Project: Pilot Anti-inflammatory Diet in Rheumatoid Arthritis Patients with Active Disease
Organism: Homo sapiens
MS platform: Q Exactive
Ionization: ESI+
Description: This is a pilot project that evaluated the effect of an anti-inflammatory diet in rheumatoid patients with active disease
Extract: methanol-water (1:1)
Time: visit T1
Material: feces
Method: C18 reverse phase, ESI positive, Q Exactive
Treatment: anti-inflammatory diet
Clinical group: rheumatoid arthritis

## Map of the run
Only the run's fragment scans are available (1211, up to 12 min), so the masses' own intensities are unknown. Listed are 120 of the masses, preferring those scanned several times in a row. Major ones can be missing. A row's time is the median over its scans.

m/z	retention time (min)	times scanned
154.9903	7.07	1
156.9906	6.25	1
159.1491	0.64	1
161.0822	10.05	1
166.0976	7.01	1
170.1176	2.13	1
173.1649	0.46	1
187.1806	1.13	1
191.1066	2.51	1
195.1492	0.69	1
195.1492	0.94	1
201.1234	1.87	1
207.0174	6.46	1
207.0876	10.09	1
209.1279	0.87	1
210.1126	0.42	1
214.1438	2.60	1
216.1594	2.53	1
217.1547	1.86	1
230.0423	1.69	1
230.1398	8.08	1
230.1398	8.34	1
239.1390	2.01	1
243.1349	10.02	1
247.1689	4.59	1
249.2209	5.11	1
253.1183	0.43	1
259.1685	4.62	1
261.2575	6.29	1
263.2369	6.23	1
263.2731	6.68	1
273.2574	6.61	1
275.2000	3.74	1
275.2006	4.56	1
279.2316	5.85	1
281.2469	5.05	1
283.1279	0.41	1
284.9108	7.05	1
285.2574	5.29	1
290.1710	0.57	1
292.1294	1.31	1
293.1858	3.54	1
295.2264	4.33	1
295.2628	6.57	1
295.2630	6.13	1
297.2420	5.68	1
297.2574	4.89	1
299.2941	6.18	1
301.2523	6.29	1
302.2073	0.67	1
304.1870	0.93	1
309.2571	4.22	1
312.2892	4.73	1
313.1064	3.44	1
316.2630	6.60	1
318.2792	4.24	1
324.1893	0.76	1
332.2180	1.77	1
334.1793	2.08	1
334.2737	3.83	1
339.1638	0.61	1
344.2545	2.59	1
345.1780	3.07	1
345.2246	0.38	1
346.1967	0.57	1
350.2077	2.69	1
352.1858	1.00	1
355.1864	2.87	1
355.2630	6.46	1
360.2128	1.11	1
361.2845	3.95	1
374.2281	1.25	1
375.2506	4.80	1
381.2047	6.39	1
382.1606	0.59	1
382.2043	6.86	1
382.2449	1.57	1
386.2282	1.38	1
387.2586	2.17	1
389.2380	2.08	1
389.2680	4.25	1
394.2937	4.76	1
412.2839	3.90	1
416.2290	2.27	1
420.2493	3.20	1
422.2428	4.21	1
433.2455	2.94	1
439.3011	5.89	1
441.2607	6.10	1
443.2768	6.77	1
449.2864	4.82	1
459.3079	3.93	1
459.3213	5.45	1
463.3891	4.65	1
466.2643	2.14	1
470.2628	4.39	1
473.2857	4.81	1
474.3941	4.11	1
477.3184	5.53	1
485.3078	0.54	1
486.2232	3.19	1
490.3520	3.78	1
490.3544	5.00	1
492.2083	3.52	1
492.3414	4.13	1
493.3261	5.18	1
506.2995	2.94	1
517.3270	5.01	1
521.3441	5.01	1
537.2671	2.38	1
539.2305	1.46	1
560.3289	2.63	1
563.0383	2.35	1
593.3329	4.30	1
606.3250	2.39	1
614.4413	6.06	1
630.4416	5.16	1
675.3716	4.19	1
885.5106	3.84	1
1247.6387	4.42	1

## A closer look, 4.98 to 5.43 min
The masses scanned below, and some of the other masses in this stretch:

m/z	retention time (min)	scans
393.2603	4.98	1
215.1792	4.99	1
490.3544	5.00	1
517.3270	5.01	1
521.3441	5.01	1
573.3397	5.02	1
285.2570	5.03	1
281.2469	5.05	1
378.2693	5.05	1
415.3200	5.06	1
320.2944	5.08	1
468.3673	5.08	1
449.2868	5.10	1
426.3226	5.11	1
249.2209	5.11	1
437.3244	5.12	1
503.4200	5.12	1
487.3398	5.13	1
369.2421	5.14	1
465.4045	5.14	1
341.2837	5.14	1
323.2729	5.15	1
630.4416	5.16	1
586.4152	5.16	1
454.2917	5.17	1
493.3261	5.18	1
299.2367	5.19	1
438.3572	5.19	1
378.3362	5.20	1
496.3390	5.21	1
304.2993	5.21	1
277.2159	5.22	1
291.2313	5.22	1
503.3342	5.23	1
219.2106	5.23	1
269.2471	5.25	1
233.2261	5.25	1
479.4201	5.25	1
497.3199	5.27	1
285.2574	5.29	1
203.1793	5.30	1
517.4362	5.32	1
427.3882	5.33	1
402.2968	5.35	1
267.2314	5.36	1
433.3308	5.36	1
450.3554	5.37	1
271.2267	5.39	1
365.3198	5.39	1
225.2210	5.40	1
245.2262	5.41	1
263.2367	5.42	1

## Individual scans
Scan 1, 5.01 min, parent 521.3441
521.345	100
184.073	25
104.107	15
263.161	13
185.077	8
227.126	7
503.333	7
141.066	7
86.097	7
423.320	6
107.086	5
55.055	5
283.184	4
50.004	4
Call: Precursor loses H2O to 503.333. Fragments with one fitting formula: 141.066 C6H9N2O2+, 107.086 C8H11+, 104.107 C5H14NO+, 86.097 C5H12N+, 55.055 C4H7+.

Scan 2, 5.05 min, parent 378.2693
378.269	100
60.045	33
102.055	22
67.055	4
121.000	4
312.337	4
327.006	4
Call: Fragments with one fitting formula: 102.055 C4H8NO2+, 60.045 C2H6NO+.

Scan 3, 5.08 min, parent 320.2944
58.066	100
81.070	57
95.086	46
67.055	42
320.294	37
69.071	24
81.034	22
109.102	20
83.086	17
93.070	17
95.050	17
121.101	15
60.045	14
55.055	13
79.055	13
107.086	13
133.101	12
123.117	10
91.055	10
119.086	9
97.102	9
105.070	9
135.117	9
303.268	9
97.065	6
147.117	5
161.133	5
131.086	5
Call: Composition C21H38NO+; not identified further.
Peak assignments:
- m/z 55.055 C4H7+
- m/z 58.066 C3H8N+
- m/z 60.045 C2H6NO+
- m/z 67.055 C5H7+
- m/z 69.071 C5H9+
- m/z 79.055 C6H7+
- m/z 81.034 C5H5O+
- m/z 81.070 C6H9+
- m/z 83.086 C6H11+
- m/z 91.055 C7H7+
- m/z 93.070 C7H9+
- m/z 95.050 C6H7O+
- m/z 95.086 C7H11+
- m/z 97.065 C6H9O+
- m/z 97.102 C7H13+
- m/z 105.070 C8H9+
- m/z 107.086 C8H11+
- m/z 109.102 C8H13+
- m/z 119.086 C9H11+
- m/z 121.101 C9H13+
- m/z 123.117 C9H15+
- m/z 131.086 C10H11+
- m/z 133.101 C10H13+
- m/z 135.117 C10H15+
- m/z 147.117 C11H15+
- m/z 161.133 C12H17+
- m/z 303.268 C21H35O+ (loss of NH3)
- m/z 320.294 precursor

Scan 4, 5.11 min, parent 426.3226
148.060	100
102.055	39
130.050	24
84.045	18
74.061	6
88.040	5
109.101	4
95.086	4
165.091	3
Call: C24H44NO5+; most likely C24H43NO5 as [M+H]+. No structure assigned. Class: Carboxylic acids and derivatives.
Peak assignments:
- m/z 74.061 C3H8NO+
- m/z 84.045 C4H6NO+
- m/z 88.040 C3H6NO2+
- m/z 102.055 C4H8NO2+
- m/z 130.050 C5H8NO3+
- m/z 148.060 C5H10NO4+

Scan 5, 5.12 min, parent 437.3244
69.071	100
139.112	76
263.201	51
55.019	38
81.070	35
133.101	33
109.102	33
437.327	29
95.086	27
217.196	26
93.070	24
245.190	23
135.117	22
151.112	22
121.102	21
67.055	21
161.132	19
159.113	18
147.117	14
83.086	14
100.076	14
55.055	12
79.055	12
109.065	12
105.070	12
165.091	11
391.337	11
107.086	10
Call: Tentative composition C26H45O5+.
Peak assignments:
- m/z 55.019 C3H3O+
- m/z 55.055 C4H7+
- m/z 67.055 C5H7+
- m/z 69.071 C5H9+
- m/z 79.055 C6H7+
- m/z 81.070 C6H9+
- m/z 83.086 C6H11+
- m/z 93.070 C7H9+
- m/z 95.086 C7H11+
- m/z 105.070 C8H9+
- m/z 107.086 C8H11+
- m/z 109.065 C7H9O+
- m/z 109.102 C8H13+
- m/z 121.102 C9H13+
- m/z 133.101 C10H13+
- m/z 135.117 C10H15+
- m/z 139.112 C9H15O+
- m/z 147.117 C11H15+
- m/z 151.112 C10H15O+
- m/z 161.132 C12H17+
- m/z 165.091 C10H13O2+
- m/z 217.196 C16H25+
- m/z 245.190 C17H25O+
- m/z 263.201 C17H27O2+
- m/z 437.327 precursor

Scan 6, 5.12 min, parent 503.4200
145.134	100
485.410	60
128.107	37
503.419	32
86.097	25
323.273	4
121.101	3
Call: C31H55N2O3+; most likely C31H54N2O3 as [M+H]+. No structure assigned. Class: Steroids and steroid derivatives.
Ranked candidates for C31H54N2O3 [M+H]+:
- 20% CC(=O)NCCCCCNC(=O)CCC(C)C1CCC2C3CCC4CC(O)CCC4(C)C3CCC12C (in silico)
- 80% not listed
Peak assignments:
- m/z 86.097 C5H12N+
- m/z 128.107 C7H14NO+
- m/z 145.134 C7H17N2O+
- m/z 485.410 C31H53N2O2+ (loss of H2O)
- m/z 503.419 precursor

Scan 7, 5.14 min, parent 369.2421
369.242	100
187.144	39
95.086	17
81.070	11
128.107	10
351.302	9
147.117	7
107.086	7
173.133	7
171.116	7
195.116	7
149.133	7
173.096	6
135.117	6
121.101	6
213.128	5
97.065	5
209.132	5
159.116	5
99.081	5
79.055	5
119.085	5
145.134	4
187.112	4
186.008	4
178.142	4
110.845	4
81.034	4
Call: Tentative composition C24H33O3+.
Peak assignments:
- m/z 79.055 C6H7+
- m/z 81.034 C5H5O+
- m/z 81.070 C6H9+
- m/z 95.086 C7H11+
- m/z 97.065 C6H9O+
- m/z 99.081 C6H11O+
- m/z 107.086 C8H11+
- m/z 119.085 C9H11+
- m/z 121.101 C9H13+
- m/z 135.117 C10H15+
- m/z 147.117 C11H15+
- m/z 149.133 C11H17+
- m/z 159.116 C12H15+
- m/z 171.116 C13H15+
- m/z 173.096 C12H13O+
- m/z 173.133 C13H17+
- m/z 187.112 C13H15O+
- m/z 195.116 C15H15+
- m/z 213.128 C15H17O+
- m/z 369.242 precursor

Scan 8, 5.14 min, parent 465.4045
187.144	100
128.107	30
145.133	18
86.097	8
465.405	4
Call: C28H53N2O3+ fits the precursor's mass; [M+H]+ of C28H52N2O3. Structure not assigned.
Peak assignments:
- m/z 86.097 C5H12N+
- m/z 128.107 C7H14NO+
- m/z 145.133 C7H17N2O+
- m/z 187.144 C9H19N2O2+
- m/z 465.405 precursor

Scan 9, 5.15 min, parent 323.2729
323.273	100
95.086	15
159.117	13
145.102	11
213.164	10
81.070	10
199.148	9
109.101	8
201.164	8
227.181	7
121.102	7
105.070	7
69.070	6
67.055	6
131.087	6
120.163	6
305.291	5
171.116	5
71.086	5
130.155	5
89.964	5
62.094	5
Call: Tentative composition C24H35+.
Peak assignments:
- m/z 67.055 C5H7+
- m/z 69.070 C5H9+
- m/z 71.086 C5H11+
- m/z 81.070 C6H9+
- m/z 95.086 C7H11+
- m/z 105.070 C8H9+
- m/z 109.101 C8H13+
- m/z 121.102 C9H13+
- m/z 145.102 C11H13+
- m/z 159.117 C12H15+
- m/z 199.148 C15H19+
- m/z 201.164 C15H21+
- m/z 213.164 C16H21+
- m/z 323.273 precursor

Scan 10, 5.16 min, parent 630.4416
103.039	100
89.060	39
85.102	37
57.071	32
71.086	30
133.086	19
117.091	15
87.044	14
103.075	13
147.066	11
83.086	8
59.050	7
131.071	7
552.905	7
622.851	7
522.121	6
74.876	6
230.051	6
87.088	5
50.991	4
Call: Tentatively CCCCCCCCCCOCCOCCOCCOCCOCCOCCOCCOCCOCCOCC(=O)O or a related isomer (C30H60O12, [M+NH4]+). Class: Carboxylic acids and derivatives.
Peak assignments:
- m/z 57.071 C4H9+
- m/z 59.050 C3H7O+
- m/z 71.086 C5H11+
- m/z 83.086 C6H11+
- m/z 85.102 C6H13+
- m/z 87.044 C4H7O2+
- m/z 89.060 C4H9O2+
- m/z 103.039 C4H7O3+
- m/z 103.075 C5H11O2+
- m/z 117.091 C6H13O2+
- m/z 133.086 C6H13O3+
- m/z 147.066 C6H11O4+
- m/z 230.051 C5H12NO9+

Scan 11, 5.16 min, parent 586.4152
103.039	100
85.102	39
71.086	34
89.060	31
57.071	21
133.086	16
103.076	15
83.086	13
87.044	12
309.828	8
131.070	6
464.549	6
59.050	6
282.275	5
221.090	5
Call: Tentatively CCCCCCCCCCOCCOCCOCCOCCOCCOCCOCCOCCOCC(=O)O or a related isomer (C28H56O11, [M+NH4]+). Class: Carboxylic acids and derivatives.
Peak assignments:
- m/z 57.071 C4H9+
- m/z 59.050 C3H7O+
- m/z 71.086 C5H11+
- m/z 83.086 C6H11+
- m/z 85.102 C6H13+
- m/z 87.044 C4H7O2+
- m/z 89.060 C4H9O2+
- m/z 103.039 C4H7O3+
- m/z 103.076 C5H11O2+
- m/z 131.070 C6H11O3+
- m/z 133.086 C6H13O3+

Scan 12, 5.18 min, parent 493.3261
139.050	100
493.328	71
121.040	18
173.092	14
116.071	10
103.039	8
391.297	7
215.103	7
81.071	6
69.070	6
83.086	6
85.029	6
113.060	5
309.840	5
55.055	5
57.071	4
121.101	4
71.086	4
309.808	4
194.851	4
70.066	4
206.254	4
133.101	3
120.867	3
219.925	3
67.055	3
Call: Tentative composition C27H45N2O6+.
Peak assignments:
- m/z 55.055 C4H7+
- m/z 57.071 C4H9+
- m/z 69.070 C5H9+
- m/z 71.086 C5H11+
- m/z 81.071 C6H9+
- m/z 83.086 C6H11+
- m/z 85.029 C4H5O2+
- m/z 103.039 C4H7O3+
- m/z 113.060 C6H9O2+
- m/z 116.071 C5H10NO2+
- m/z 121.040 C6H5N2O+
- m/z 121.101 C9H13+
- m/z 139.050 C6H7N2O2+
- m/z 173.092 C7H13N2O3+
- m/z 215.103 C9H15N2O4+
- m/z 391.297 C23H39N2O3+
- m/z 493.328 precursor

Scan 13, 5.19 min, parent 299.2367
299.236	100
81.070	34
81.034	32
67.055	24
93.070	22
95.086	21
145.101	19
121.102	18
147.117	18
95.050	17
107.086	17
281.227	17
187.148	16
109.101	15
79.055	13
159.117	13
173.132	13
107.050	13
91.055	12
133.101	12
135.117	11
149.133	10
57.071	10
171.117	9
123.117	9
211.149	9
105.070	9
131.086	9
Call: Composition C21H31O+; not identified further.
Peak assignments:
- m/z 57.071 C4H9+
- m/z 67.055 C5H7+
- m/z 79.055 C6H7+
- m/z 81.034 C5H5O+
- m/z 81.070 C6H9+
- m/z 91.055 C7H7+
- m/z 93.070 C7H9+
- m/z 95.050 C6H7O+
- m/z 95.086 C7H11+
- m/z 105.070 C8H9+
- m/z 107.050 C7H7O+
- m/z 107.086 C8H11+
- m/z 109.101 C8H13+
- m/z 121.102 C9H13+
- m/z 123.117 C9H15+
- m/z 131.086 C10H11+
- m/z 133.101 C10H13+
- m/z 135.117 C10H15+
- m/z 145.101 C11H13+
- m/z 147.117 C11H15+
- m/z 149.133 C11H17+
- m/z 159.117 C12H15+
- m/z 171.117 C13H15+
- m/z 173.132 C13H17+
- m/z 187.148 C14H19+
- m/z 211.149 C16H19+ (loss of C5H12O)
- m/z 281.227 C21H29+ (loss of H2O)
- m/z 299.236 precursor

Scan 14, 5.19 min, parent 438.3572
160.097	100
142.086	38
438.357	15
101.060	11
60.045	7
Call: Composition C26H48NO4+; not identified further.
Peak assignments:
- m/z 60.045 C2H6NO+
- m/z 101.060 C5H9O2+
- m/z 142.086 C7H12NO2+
- m/z 160.097 C7H14NO3+
- m/z 438.357 precursor

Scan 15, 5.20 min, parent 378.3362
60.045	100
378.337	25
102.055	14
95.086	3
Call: Composition C24H44NO2+; not identified further.
Peak assignments:
- m/z 60.045 C2H6NO+
- m/z 102.055 C4H8NO2+
- m/z 378.337 precursor

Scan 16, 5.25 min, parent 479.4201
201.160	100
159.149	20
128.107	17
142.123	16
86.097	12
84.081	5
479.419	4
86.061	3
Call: Tentative composition C29H55N2O3+.
Peak assignments:
- m/z 84.081 C5H10N+
- m/z 86.097 C5H12N+
- m/z 128.107 C7H14NO+
- m/z 142.123 C8H16NO+
- m/z 159.149 C8H19N2O+
- m/z 201.160 C10H21N2O2+
- m/z 479.419 precursor

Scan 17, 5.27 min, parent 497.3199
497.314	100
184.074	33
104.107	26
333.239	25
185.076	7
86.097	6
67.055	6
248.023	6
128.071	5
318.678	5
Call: Fragments with one fitting formula: 104.107 C5H14NO+, 86.097 C5H12N+.

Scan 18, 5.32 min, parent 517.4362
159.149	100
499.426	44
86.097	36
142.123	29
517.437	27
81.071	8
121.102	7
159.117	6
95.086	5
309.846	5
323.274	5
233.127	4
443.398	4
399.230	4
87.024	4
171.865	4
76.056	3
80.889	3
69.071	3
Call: C32H57N2O3+; most likely C32H56N2O3 as [M+H]+. No structure assigned. Class: Steroids and steroid derivatives.
Ranked candidates for C32H56N2O3 [M+H]+:
- 14% CCC(=O)NCCCCCNC(=O)CCC(C)C1CCC2C3CCC4CC(O)CCC4(C)C3CCC12C (in silico)
- 3% COC1CCC2(C)C(CCC3C2CCC2(C)C(C(C)CCC(=O)NCCCCCNC(C)=O)CCC32)C1 (in silico)
- 83% not listed
Peak assignments:
- m/z 81.071 C6H9+
- m/z 86.097 C5H12N+
- m/z 95.086 C7H11+
- m/z 121.102 C9H13+
- m/z 142.123 C8H16NO+
- m/z 159.117 C12H15+
- m/z 159.149 C8H19N2O+
- m/z 499.426 C32H55N2O2+ (loss of H2O)
- m/z 517.437 precursor

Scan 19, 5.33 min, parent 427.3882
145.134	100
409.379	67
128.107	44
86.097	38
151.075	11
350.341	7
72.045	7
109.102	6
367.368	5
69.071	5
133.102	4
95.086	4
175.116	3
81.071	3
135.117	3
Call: C25H51N2O3+; most likely C25H50N2O3 as [M+H]+. No structure assigned.
Ranked candidates for C25H50N2O3 [M+H]+:
- 13% CCCCCCC(O)CCCCCCCCCCC(=O)NCCCCCNC(C)=O (in silico)
- 87% not listed
Peak assignments:
- m/z 69.071 C5H9+
- m/z 72.045 C3H6NO+
- m/z 86.097 C5H12N+
- m/z 109.102 C8H13+
- m/z 128.107 C7H14NO+
- m/z 145.134 C7H17N2O+
- m/z 151.075 C9H11O2+
- m/z 350.341 C23H44NO+ (loss of C2H7NO2)
- m/z 367.368 C23H47N2O+ (loss of C2H4O2)
- m/z 409.379 C25H49N2O2+ (loss of H2O)

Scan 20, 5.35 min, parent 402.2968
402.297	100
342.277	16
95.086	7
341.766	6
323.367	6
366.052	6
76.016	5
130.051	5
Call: Composition C23H41NNaO3+; not identified further. This ion alone may not settle the call.
Peak assignments:
- m/z 76.016 C3H3NNa+
- m/z 95.086 C7H11+
- m/z 130.051 C5H8NO3+
- m/z 342.277 C21H37NNaO+ (loss of C2H4O2)
- m/z 402.297 precursor

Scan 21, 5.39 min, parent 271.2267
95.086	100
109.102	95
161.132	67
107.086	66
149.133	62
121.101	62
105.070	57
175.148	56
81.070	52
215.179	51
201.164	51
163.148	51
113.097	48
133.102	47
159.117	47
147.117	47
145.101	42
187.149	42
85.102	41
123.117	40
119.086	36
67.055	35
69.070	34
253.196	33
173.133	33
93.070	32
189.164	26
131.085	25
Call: Composition C16H31O3+; not identified further.
Peak assignments:
- m/z 67.055 C5H7+
- m/z 69.070 C5H9+
- m/z 81.070 C6H9+
- m/z 85.102 C6H13+
- m/z 93.070 C7H9+
- m/z 95.086 C7H11+
- m/z 105.070 C8H9+
- m/z 107.086 C8H11+
- m/z 109.102 C8H13+
- m/z 113.097 C7H13O+
- m/z 119.086 C9H11+
- m/z 121.101 C9H13+
- m/z 123.117 C9H15+
- m/z 131.085 C10H11+
- m/z 133.102 C10H13+
- m/z 145.101 C11H13+
- m/z 147.117 C11H15+
- m/z 149.133 C11H17+
- m/z 173.133 C13H17+
- m/z 175.148 C13H19+
- m/z 187.149 C14H19+
- m/z 189.164 C14H21+
- m/z 201.164 C15H21+

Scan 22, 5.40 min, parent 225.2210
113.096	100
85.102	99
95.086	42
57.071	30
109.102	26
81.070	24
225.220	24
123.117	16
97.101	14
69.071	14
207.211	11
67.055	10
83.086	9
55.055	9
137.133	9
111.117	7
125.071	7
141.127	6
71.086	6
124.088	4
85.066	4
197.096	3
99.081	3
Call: Composition C15H29O+; not identified further.
Peak assignments:
- m/z 55.055 C4H7+
- m/z 57.071 C4H9+
- m/z 67.055 C5H7+
- m/z 69.071 C5H9+
- m/z 71.086 C5H11+
- m/z 81.070 C6H9+
- m/z 83.086 C6H11+
- m/z 85.102 C6H13+
- m/z 95.086 C7H11+
- m/z 97.101 C7H13+
- m/z 109.102 C8H13+
- m/z 111.117 C8H15+
- m/z 113.096 C7H13O+
- m/z 123.117 C9H15+
- m/z 137.133 C10H17+ (loss of C5H12O)
- m/z 141.127 C9H17O+ (loss of C6H12)
- m/z 207.211 C15H27+ (loss of H2O)
- m/z 225.220 precursor

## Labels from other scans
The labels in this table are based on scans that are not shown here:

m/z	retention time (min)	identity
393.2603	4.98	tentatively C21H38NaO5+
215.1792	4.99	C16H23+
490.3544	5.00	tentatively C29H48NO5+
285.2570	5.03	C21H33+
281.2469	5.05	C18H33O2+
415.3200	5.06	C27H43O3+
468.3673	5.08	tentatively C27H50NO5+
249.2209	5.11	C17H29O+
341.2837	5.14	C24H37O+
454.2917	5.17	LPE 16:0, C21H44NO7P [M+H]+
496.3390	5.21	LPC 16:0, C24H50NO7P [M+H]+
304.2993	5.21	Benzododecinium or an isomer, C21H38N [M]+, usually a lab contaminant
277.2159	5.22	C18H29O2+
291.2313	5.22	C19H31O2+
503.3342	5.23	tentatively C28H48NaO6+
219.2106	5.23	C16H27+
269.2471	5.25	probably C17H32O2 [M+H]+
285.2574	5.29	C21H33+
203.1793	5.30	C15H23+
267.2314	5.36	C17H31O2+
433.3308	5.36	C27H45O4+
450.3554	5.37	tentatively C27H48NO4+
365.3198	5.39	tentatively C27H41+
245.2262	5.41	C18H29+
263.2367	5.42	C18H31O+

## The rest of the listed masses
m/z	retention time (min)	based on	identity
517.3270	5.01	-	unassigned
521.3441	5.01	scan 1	unassigned
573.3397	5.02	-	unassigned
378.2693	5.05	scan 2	unassigned
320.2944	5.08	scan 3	C21H38NO+
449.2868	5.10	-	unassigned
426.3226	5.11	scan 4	probably C24H43NO5 [M+H]+
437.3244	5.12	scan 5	tentatively C26H45O5+
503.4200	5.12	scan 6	probably C31H54N2O3 [M+H]+
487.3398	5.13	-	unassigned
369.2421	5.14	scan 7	tentatively C24H33O3+
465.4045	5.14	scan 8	probably C28H52N2O3 [M+H]+
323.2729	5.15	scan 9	tentatively C24H35+
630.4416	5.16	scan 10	tentatively CCCCCCCCCCOCCOCCOCCOCCOCCOCCOCCOCCOCCOCC(=O)O or an isomer, C30H60O12 [M+NH4]+, usually a lab contaminant
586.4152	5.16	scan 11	tentatively CCCCCCCCCCOCCOCCOCCOCCOCCOCCOCCOCCOCC(=O)O or an isomer, C28H56O11 [M+NH4]+, usually a lab contaminant
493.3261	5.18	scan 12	tentatively C27H45N2O6+
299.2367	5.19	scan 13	C21H31O+
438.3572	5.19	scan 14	C26H48NO4+
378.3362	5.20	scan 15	C24H44NO2+
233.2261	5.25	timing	probably [M+H-2H2O]+ of the molecule that gives 269.2471 (C17H32O2)
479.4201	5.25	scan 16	tentatively C29H55N2O3+
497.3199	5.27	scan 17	unassigned
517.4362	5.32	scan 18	probably C32H56N2O3 [M+H]+
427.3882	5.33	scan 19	probably C25H50N2O3 [M+H]+
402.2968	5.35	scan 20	probably C23H41NNaO3+
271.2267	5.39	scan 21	C16H31O3+
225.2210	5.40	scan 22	C15H29O+

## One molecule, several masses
- At 5.25 min, 2 masses probably come from one molecule, C17H32O2: 269.2471 [M+H]+ and 233.2261 [M+H-2H2O]+.